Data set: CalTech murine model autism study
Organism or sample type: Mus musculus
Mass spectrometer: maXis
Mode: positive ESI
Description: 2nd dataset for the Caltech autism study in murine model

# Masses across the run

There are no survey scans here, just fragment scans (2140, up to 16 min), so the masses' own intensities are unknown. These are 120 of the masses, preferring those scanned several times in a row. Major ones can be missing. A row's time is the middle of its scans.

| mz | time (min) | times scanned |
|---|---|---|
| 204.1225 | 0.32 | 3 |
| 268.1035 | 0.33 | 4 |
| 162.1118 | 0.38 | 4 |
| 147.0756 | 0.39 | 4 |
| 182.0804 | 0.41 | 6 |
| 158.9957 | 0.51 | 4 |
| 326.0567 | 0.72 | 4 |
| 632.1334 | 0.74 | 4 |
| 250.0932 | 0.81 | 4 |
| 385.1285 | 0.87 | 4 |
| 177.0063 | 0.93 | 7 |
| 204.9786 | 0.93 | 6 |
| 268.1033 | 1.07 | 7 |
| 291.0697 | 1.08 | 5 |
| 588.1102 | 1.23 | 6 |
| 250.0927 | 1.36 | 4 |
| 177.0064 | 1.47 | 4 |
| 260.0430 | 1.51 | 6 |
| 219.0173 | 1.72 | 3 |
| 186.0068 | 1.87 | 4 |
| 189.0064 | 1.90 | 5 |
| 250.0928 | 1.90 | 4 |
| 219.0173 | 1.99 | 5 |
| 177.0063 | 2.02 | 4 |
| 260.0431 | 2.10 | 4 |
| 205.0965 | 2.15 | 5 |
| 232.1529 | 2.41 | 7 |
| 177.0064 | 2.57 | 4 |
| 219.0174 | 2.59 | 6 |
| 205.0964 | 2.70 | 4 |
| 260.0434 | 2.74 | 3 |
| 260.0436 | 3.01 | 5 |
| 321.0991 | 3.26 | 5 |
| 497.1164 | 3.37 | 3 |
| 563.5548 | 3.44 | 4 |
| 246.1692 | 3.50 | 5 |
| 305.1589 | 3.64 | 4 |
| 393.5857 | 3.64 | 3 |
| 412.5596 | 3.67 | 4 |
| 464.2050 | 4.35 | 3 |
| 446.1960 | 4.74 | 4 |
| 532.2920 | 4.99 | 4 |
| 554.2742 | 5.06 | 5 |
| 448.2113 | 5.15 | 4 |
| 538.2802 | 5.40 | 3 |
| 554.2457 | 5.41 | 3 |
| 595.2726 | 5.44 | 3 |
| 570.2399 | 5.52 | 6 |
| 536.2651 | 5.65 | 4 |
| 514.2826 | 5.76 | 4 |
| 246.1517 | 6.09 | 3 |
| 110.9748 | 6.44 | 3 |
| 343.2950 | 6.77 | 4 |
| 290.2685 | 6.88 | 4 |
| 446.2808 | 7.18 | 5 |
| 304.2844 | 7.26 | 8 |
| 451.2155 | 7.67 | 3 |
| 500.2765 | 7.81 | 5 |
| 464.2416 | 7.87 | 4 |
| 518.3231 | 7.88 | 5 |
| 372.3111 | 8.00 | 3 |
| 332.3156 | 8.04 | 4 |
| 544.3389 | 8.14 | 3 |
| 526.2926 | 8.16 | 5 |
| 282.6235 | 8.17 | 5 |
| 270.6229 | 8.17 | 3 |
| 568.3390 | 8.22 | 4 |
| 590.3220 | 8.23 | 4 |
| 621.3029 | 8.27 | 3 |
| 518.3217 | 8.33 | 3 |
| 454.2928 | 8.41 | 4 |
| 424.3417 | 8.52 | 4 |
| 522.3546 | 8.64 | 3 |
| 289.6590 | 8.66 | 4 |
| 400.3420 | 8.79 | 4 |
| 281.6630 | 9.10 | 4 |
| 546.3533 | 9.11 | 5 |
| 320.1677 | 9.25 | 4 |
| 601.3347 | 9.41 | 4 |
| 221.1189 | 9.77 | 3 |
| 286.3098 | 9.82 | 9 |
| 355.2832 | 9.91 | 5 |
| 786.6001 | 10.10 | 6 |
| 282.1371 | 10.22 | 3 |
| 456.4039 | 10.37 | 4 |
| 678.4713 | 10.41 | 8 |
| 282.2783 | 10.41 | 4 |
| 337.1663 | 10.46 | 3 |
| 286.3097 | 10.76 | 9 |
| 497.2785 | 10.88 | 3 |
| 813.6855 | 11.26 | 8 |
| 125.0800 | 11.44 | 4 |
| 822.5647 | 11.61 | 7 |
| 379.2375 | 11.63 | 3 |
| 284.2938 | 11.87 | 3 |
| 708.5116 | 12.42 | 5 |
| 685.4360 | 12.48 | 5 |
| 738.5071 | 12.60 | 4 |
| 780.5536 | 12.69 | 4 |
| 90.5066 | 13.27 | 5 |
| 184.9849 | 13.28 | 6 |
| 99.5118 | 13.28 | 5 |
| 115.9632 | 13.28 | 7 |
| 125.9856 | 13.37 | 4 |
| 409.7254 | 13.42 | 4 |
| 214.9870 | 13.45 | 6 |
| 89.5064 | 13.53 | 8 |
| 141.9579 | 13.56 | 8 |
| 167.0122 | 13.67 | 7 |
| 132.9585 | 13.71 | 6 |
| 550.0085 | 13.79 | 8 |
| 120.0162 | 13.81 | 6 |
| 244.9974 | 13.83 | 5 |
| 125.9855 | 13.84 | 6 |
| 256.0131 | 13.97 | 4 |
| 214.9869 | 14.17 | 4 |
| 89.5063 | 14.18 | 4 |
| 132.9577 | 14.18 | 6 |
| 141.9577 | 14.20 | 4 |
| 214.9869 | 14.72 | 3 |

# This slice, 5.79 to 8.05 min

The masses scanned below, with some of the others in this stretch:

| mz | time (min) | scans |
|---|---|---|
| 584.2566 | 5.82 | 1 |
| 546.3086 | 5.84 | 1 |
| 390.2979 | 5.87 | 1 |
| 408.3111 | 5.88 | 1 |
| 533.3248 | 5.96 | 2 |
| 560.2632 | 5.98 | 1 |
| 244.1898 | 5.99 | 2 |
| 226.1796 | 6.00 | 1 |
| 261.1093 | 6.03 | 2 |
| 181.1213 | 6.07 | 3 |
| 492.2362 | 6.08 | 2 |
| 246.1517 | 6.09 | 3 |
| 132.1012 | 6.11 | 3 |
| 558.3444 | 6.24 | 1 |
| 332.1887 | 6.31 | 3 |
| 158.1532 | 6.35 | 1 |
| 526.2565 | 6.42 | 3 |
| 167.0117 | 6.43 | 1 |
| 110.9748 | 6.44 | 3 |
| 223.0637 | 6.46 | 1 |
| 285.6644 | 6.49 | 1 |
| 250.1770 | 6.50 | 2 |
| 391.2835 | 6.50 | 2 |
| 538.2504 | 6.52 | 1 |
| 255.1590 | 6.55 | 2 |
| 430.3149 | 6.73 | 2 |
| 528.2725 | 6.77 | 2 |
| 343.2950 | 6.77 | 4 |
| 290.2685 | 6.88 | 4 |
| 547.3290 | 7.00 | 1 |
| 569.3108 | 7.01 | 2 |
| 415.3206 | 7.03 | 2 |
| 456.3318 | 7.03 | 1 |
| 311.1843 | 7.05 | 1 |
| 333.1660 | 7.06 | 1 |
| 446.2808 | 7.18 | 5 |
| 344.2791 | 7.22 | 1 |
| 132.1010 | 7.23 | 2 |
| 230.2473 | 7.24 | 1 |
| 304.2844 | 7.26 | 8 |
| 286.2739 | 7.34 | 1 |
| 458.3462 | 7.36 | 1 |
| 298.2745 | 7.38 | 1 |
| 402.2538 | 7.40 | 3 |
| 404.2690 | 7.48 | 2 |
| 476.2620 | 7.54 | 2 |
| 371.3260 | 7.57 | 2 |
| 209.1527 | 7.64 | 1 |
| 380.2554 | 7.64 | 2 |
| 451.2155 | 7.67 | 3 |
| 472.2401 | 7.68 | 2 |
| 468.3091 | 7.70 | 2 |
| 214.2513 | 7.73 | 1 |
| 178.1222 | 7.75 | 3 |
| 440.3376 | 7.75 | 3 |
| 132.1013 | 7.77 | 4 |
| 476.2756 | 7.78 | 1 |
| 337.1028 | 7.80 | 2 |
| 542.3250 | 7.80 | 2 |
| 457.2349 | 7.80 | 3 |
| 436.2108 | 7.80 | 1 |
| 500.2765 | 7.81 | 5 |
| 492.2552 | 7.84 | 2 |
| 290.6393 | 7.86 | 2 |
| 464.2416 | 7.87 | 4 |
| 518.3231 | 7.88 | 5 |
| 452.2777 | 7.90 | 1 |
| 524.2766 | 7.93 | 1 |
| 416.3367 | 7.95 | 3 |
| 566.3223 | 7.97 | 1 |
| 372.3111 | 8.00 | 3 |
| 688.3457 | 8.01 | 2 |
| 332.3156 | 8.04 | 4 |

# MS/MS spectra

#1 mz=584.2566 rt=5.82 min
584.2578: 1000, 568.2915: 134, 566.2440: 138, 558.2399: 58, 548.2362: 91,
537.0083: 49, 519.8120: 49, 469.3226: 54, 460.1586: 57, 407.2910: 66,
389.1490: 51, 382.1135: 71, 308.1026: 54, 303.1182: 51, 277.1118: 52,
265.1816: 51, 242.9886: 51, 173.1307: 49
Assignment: Tentative composition C29H36ClFN7O3+.
Ranked candidates for C29H35ClFN7O3 [M+H]+:
- Sunvozertinib, C=CC(=O)Nc1cc(Nc2nccc(Nc3cc(Cl)c(F)cc3C(C)(C)O)n2)c(OC)cc1N1CCC(N(C)C)C1, p=0.33
- none of these, p=0.67
Fragment ions:
- 584.2578 C29H36ClFN7O3+ precursor
- 566.2440 C29H34ClFN7O2+ (loss of H2O)
- 558.2399 C27H34ClFN7O3+ (loss of C2H2)
- 548.2362 C29H32ClFN7O+ (loss of 2 H2O)
- 460.1586 C27H24ClFN3O+
- 407.2910 C24H35N6+
- 382.1135 C21H18ClFN3O+

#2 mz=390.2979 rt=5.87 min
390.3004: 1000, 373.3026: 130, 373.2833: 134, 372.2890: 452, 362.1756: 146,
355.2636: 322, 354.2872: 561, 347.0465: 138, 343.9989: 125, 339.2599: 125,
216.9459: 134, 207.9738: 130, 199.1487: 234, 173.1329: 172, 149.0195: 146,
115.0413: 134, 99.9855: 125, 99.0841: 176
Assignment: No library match. No formula scored well. Mass differences fit H2O to 372.2890.

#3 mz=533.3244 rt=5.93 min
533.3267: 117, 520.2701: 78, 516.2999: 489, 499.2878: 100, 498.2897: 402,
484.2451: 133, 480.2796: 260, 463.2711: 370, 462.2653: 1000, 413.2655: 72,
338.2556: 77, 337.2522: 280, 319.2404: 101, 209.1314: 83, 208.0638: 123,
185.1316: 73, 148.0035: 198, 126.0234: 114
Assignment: C26H45NO7S, [M+NH4]+: Taurocholic acid or an isomer (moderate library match). CC(CCC(=O)NCCS(=O)(=O)O)C1CCC2C3C(O)CC4CC(O)CCC4(C)C3CC(O)C12C. Belongs to Lipids and lipid-like molecules / Steroids and steroid derivatives.
Fragment ions:
- 533.3267 C26H49N2O7S+ precursor
- 516.2999 C26H46NO7S+ (loss of NH3)
- 498.2897 C26H44NO6S+ (loss of H2O + NH3)
- 480.2796 C26H42NO5S+ (loss of 2 H2O + NH3)
- 462.2653 C26H40NO4S+
- 208.0638 C7H14NO4S+
- 185.1316 C14H17+

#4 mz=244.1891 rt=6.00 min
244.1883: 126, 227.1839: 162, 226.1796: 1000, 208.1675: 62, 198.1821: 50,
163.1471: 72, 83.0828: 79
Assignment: Likely formula C13H25NO3 ([M+H]+, ion C13H26NO3+).
Fragment ions:
- 244.1883 C13H26NO3+ precursor
- 226.1796 C13H24NO2+ (loss of H2O)
- 208.1675 C13H22NO+ (loss of 2 H2O)
- 163.1471 C12H19+

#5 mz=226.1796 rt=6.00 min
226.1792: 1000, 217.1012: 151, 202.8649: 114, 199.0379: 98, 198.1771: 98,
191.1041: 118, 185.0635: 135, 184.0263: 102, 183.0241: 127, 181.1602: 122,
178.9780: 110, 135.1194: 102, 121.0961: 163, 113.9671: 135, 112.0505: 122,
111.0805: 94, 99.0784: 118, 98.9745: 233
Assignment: Tentative composition C13H24NO2+. Some main peaks are unassigned, so the spectrum may be mixed.

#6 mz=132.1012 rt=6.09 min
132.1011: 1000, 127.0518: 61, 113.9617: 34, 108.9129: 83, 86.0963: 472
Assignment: Likely formula C6H13NO2 ([M+H]+, ion C6H14NO2+). Likely class: Carboxylic acids and derivatives.
Fragment ions:
- 132.1011 C6H14NO2+ precursor
- 86.0963 C5H12N+ (loss of CH2O2)

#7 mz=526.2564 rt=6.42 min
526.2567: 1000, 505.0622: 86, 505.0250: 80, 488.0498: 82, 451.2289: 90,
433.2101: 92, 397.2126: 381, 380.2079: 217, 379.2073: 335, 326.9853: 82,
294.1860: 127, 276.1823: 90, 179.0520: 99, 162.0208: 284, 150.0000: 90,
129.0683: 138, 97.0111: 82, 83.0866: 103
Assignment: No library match. No formula scored well. Mass differences fit C5H7NO3 to 397.2126.

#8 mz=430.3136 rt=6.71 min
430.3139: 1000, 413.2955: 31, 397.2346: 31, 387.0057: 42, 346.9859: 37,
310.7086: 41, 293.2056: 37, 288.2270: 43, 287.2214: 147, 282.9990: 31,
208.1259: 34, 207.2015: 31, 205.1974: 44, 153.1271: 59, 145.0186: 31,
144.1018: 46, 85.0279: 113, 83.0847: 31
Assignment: Lipid: CAR 16:1;O2 (C23H43NO6, [M+H]+). The places of the oxygens and of any double bond are not determined.
Fragment ions:
- 430.3139 C23H44NO6+ precursor
- 287.2214 C16H31O4+
- 153.1271 C10H17O+
- 144.1018 C7H14NO2+
- 85.0279 C4H5O2+
- 83.0847 C6H11+

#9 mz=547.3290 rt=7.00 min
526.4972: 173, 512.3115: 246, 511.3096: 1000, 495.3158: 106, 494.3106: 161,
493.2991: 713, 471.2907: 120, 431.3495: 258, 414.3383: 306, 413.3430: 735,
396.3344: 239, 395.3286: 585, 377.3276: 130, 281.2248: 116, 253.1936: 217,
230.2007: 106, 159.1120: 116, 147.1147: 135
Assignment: Composition C28H51O8S+; not identified further. Likely class: Steroids and steroid derivatives.
Fragment ions:
- 511.3096 C28H47O6S+ (loss of 2 H2O)
- 493.2991 C28H45O5S+ (loss of 3 H2O)
- 471.2907 C25H43O8+ (loss of C3H8S)
- 413.3430 C25H49O2S+
- 377.3276 C21H45O5+
- 281.2248 C21H29+
- 253.1936 C19H25+

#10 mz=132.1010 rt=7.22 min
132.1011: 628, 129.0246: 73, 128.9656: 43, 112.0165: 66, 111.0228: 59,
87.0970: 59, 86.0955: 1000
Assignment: [M+H]+ of C6H13NO2; a weak lead is Leucine, CC(C)CC(N)C(=O)O or something close to it. Likely class: Carboxylic acids and derivatives. A better scan would help confirm this.
Fragment ions:
- 132.1011 C6H14NO2+ precursor
- 86.0955 C5H12N+ (loss of CH2O2)

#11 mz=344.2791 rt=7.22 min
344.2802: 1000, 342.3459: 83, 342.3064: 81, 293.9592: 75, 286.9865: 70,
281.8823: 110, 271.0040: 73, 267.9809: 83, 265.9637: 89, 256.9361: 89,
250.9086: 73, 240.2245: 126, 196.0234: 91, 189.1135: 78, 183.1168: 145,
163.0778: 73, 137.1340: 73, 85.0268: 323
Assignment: Tentative composition C19H38NO4+.

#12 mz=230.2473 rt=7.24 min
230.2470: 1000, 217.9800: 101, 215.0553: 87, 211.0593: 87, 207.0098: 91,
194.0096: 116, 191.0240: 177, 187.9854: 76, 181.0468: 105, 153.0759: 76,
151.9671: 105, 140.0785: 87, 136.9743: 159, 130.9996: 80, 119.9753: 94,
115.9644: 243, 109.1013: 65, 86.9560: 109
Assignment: Tentative composition C14H32NO+. Some main peaks are unassigned, so the spectrum may be mixed.

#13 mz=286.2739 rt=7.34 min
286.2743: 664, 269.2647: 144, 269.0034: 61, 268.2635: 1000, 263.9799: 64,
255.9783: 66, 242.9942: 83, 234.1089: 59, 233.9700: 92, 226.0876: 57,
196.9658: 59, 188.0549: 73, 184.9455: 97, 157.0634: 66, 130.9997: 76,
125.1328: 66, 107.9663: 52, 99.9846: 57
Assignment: Likely formula C17H35NO2 ([M+H]+, ion C17H36NO2+).
Ranked candidates for C17H35NO2 [M+H]+:
- 3-dehydro-15-methylhexadecasphinganine, CC(C)CCCCCCCCCCCC(=O)C(N)CO, p=0.16
- 17-aminoheptadecanoic acid, NCCCCCCCCCCCCCCCCC(=O)O, p=0.03
- none of these, p=0.81
Fragment ions:
- 286.2743 C17H36NO2+ precursor
- 268.2635 C17H34NO+ (loss of H2O)
- 125.1328 C9H17+

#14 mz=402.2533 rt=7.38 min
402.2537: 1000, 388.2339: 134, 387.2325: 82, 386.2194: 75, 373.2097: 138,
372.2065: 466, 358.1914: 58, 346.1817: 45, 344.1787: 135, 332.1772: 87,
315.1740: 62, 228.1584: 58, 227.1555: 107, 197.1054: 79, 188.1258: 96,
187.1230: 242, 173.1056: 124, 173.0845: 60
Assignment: Tentative composition C26H32N3O+.
Fragment ions:
- 402.2537 C26H32N3O+ precursor
- 386.2194 C25H28N3O+ (loss of CH4)
- 372.2065 C24H26N3O+ (loss of C2H6)
- 358.1914 C23H24N3O+ (loss of C3H8)
- 332.1772 C21H22N3O+ (loss of C5H10)
- 315.1740 C23H23O+ (loss of C3H9N3)
- 227.1555 C15H19N2+
- 197.1054 C13H13N2+
- 187.1230 C12H15N2+
- 173.1056 C11H13N2+

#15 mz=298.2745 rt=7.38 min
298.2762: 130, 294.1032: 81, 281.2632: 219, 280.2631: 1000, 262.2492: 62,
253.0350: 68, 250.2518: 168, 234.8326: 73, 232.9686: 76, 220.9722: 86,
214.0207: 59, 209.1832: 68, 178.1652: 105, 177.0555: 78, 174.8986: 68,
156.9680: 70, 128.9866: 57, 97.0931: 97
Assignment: Likely formula C18H35NO2 ([M+H]+, ion C18H36NO2+).
Fragment ions:
- 298.2762 C18H36NO2+ precursor
- 280.2631 C18H34NO+ (loss of H2O)
- 250.2518 C17H32N+ (loss of CH4O2)

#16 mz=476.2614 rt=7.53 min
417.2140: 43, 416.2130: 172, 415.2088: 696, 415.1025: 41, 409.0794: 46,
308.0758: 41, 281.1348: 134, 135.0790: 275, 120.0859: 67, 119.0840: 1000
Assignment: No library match. Tentative formulas, best first: C24H39NNaO7+, score 0.09.

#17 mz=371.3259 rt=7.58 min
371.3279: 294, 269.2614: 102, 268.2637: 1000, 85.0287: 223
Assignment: Tentative composition C21H43N2O3+.
Fragment ions:
- 371.3279 C21H43N2O3+ precursor
- 268.2637 C17H34NO+
- 85.0287 C4H5O2+

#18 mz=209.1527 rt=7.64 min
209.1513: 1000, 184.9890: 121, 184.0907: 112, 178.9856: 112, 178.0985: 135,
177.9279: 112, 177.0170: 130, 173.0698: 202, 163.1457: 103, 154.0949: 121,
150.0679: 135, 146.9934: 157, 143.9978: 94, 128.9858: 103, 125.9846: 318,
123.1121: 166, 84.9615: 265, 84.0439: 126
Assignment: Tentative composition C13H21O2+. The call may need more than this one scan. Some main peaks are unassigned, so the spectrum may be mixed.

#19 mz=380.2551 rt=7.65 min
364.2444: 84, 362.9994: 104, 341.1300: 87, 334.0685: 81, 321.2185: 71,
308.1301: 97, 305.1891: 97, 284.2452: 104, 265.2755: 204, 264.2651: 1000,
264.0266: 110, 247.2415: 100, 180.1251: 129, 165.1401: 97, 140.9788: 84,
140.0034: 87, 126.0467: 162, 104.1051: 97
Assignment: Composition C18H39NO5P+; not identified further.

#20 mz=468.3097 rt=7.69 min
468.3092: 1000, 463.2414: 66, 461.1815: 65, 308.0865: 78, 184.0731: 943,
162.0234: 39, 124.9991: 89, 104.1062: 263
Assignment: Fragments are those of a lysophosphatidylcholine. Mass fits LPC 14:0, C22H46NO7P, as [M+H]+.
Fragment ions:
- 468.3092 C22H47NO7P+ precursor
- 184.0731 C5H15NO4P+
- 124.9991 C2H6O4P+
- 104.1062 C5H14NO+

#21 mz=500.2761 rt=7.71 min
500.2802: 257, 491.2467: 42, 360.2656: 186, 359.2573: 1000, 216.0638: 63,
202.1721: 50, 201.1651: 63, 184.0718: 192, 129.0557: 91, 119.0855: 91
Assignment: Tentative composition C25H43NO7P+. Likely class: Glycerophospholipids.
Fragment ions:
- 500.2802 C25H43NO7P+ precursor
- 360.2656 C19H39NO3P+
- 359.2573 C23H35O3+
- 184.0718 C5H15NO4P+
- 129.0557 C6H9O3+
- 119.0855 C9H11+

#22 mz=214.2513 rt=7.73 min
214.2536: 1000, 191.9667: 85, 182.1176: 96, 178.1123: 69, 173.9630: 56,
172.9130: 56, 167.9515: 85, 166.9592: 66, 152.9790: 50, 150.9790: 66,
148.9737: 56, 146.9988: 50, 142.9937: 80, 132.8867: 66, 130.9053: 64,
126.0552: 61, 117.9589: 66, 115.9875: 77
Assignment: Tentative composition C14H32N+. A better scan would help confirm this.

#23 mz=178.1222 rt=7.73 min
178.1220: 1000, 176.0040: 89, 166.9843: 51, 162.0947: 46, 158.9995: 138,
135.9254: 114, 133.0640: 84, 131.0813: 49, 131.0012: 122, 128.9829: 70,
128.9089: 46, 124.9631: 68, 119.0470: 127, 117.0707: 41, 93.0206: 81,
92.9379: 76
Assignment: Tentative composition C11H16NO+. A better scan would help confirm this.

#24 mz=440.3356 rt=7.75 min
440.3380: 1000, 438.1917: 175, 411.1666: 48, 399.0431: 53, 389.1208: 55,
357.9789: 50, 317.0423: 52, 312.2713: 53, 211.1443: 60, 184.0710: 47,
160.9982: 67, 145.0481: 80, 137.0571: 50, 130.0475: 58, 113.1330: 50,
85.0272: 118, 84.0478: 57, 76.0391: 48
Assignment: Tentative composition C25H46NO5+. A better scan would help confirm this.

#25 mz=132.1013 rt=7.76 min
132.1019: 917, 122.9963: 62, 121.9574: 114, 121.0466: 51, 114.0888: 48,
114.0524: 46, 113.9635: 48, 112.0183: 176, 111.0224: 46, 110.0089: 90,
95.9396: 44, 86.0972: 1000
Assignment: Likely formula C6H13NO2 ([M+H]+, ion C6H14NO2+). Likely class: Carboxylic acids and derivatives. A better scan would help confirm this.
Ranked candidates for C6H13NO2 [M+H]+:
- Leucine, CC(C)CC(N)C(=O)O, p=0.44
- Isoleucine, CCC(C)C(N)C(=O)O, p=0.07
- none of these, p=0.49
Fragment ions:
- 132.1019 C6H14NO2+ precursor
- 86.0972 C5H12N+ (loss of CH2O2)

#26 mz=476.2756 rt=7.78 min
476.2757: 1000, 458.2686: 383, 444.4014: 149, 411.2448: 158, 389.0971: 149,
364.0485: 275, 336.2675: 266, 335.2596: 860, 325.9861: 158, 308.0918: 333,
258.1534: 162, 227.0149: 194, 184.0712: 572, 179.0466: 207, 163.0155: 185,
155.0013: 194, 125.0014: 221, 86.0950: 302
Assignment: Tentative composition C23H43NO7P+.

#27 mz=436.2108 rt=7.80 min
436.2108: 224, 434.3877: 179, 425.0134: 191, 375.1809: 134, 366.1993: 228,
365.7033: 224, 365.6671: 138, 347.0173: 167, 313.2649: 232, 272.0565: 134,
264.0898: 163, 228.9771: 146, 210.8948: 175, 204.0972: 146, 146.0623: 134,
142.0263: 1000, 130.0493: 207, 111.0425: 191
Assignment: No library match. No formula scored well.

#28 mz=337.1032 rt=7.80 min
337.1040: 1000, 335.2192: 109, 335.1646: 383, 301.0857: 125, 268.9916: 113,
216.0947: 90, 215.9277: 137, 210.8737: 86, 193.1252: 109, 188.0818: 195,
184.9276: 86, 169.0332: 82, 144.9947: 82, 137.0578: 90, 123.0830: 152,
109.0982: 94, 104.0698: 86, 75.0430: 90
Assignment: Tentative composition C18H18NaO5+. Another ion of the same compound would help confirm this.

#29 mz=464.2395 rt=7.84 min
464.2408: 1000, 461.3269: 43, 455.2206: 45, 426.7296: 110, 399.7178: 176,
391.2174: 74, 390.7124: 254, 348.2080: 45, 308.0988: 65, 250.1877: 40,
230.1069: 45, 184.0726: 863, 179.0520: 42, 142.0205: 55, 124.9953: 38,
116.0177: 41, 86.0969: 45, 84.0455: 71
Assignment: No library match. No formula scored well.

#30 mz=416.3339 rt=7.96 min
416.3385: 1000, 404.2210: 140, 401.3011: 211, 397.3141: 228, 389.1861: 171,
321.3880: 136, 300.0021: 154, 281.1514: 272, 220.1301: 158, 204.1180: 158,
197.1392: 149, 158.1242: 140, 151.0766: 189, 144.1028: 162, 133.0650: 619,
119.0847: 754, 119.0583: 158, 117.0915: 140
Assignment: Tentative composition C23H46NO5+. A better scan would help confirm this. Some main peaks are unassigned, so the spectrum may be mixed.

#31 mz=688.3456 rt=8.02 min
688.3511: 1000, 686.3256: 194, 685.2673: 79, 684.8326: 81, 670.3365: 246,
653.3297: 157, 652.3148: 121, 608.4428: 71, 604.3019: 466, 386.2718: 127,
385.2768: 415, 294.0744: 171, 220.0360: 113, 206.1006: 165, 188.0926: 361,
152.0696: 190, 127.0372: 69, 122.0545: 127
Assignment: Formula C33H46FN7O8 ([M+H]+), rings plus double bonds: 14. No structure assigned.
Fragment ions:
- 688.3511 C33H47FN7O8+ precursor
- 670.3365 C33H45FN7O7+ (loss of H2O)
- 653.3297 C33H45N6O8+ (loss of H2FN)

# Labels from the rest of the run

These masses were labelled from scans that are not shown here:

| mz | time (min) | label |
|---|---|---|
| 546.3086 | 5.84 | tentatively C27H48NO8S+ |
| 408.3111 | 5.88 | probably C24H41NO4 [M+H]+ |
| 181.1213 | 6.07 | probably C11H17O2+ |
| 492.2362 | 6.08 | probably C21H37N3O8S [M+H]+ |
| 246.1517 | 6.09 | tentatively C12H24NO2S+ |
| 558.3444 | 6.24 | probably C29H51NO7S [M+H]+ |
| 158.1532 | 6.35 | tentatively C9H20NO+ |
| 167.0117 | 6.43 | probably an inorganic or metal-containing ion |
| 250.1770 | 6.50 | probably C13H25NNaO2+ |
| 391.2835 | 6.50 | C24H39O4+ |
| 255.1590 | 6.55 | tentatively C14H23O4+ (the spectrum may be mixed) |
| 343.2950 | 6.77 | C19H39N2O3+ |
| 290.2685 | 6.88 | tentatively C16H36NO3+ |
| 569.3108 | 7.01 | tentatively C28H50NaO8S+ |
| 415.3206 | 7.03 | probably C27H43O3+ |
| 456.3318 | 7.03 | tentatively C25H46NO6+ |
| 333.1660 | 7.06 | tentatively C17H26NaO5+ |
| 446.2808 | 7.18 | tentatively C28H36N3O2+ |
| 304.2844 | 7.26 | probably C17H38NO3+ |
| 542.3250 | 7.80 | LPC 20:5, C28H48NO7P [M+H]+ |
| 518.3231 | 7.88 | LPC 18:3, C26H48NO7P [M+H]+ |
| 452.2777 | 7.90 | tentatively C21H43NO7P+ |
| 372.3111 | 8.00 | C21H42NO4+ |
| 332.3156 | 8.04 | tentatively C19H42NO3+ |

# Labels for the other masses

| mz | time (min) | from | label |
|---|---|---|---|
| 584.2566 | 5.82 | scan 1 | tentatively C29H36ClFN7O3+ |
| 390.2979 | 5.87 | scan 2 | not assigned |
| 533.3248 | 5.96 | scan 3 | tentatively Taurocholic acid or an isomer, C26H45NO7S [M+NH4]+ |
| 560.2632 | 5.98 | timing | probably [M+2Na-H]+ of the molecule that gives 533.3248 (tentatively Taurocholic acid or an isomer) |
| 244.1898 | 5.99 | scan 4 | probably C13H25NO3 [M+H]+ |
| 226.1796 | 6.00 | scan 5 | tentatively C13H24NO2+ (the spectrum may be mixed) |
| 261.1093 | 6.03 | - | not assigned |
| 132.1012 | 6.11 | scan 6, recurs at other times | probably C6H13NO2 [M+H]+ (perhaps background, or a peak's tail) |
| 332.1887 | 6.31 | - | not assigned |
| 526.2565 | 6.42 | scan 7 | not assigned |
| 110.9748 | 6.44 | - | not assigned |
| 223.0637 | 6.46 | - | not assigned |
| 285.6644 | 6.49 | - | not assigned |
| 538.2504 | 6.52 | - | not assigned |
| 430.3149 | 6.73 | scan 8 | CAR 16:1;O2, C23H43NO6 [M+H]+ |
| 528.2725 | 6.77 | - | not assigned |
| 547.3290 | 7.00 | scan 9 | C28H51O8S+ |
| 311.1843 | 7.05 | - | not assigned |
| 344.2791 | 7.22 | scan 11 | tentatively C19H38NO4+ |
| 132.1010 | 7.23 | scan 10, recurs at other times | tentatively Leucine or an isomer, C6H13NO2 [M+H]+ (perhaps background, or a peak's tail) |
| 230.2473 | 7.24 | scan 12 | tentatively C14H32NO+ (the spectrum may be mixed) |
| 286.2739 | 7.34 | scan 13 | probably C17H35NO2 [M+H]+ |
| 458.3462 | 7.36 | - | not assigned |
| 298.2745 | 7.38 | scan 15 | probably C18H35NO2 [M+H]+ |
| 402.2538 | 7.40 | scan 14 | tentatively C26H32N3O+ |
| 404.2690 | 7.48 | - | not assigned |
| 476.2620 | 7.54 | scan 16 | not assigned |
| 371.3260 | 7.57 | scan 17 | tentatively C21H43N2O3+ |
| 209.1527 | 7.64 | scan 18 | tentatively C13H21O2+ (the spectrum may be mixed) |
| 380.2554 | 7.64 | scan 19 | probably C18H39NO5P+ |
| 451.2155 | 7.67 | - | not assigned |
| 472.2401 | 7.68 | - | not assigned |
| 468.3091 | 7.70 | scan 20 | LPC 14:0, C22H46NO7P [M+H]+ |
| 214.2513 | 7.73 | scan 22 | tentatively C14H32N+ |
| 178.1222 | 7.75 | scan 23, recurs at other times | tentatively C11H16NO+ (perhaps background, or a peak's tail) |
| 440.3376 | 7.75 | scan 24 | tentatively C25H46NO5+ |
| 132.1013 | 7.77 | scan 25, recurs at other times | probably C6H13NO2 [M+H]+ (perhaps background, or a peak's tail) |
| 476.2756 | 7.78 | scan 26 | tentatively C23H43NO7P+ |
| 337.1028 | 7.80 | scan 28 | tentatively C18H18NaO5+ |
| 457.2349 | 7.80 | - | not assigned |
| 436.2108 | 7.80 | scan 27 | not assigned |
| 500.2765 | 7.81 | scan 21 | tentatively C25H43NO7P+ |
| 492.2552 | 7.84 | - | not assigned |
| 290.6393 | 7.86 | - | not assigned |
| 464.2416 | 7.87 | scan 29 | not assigned |
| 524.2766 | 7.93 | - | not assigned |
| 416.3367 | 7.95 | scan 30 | tentatively C23H46NO5+ (the spectrum may be mixed) |
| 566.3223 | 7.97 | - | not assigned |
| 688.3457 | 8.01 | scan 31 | probably C33H46FN7O8 [M+H]+ |

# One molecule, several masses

- At 5.96 min, 2 masses probably come from one molecule, tentatively Taurocholic acid or an isomer (C26H45NO7S): 533.3248 [M+NH4]+ and 560.2632 [M+2Na-H]+.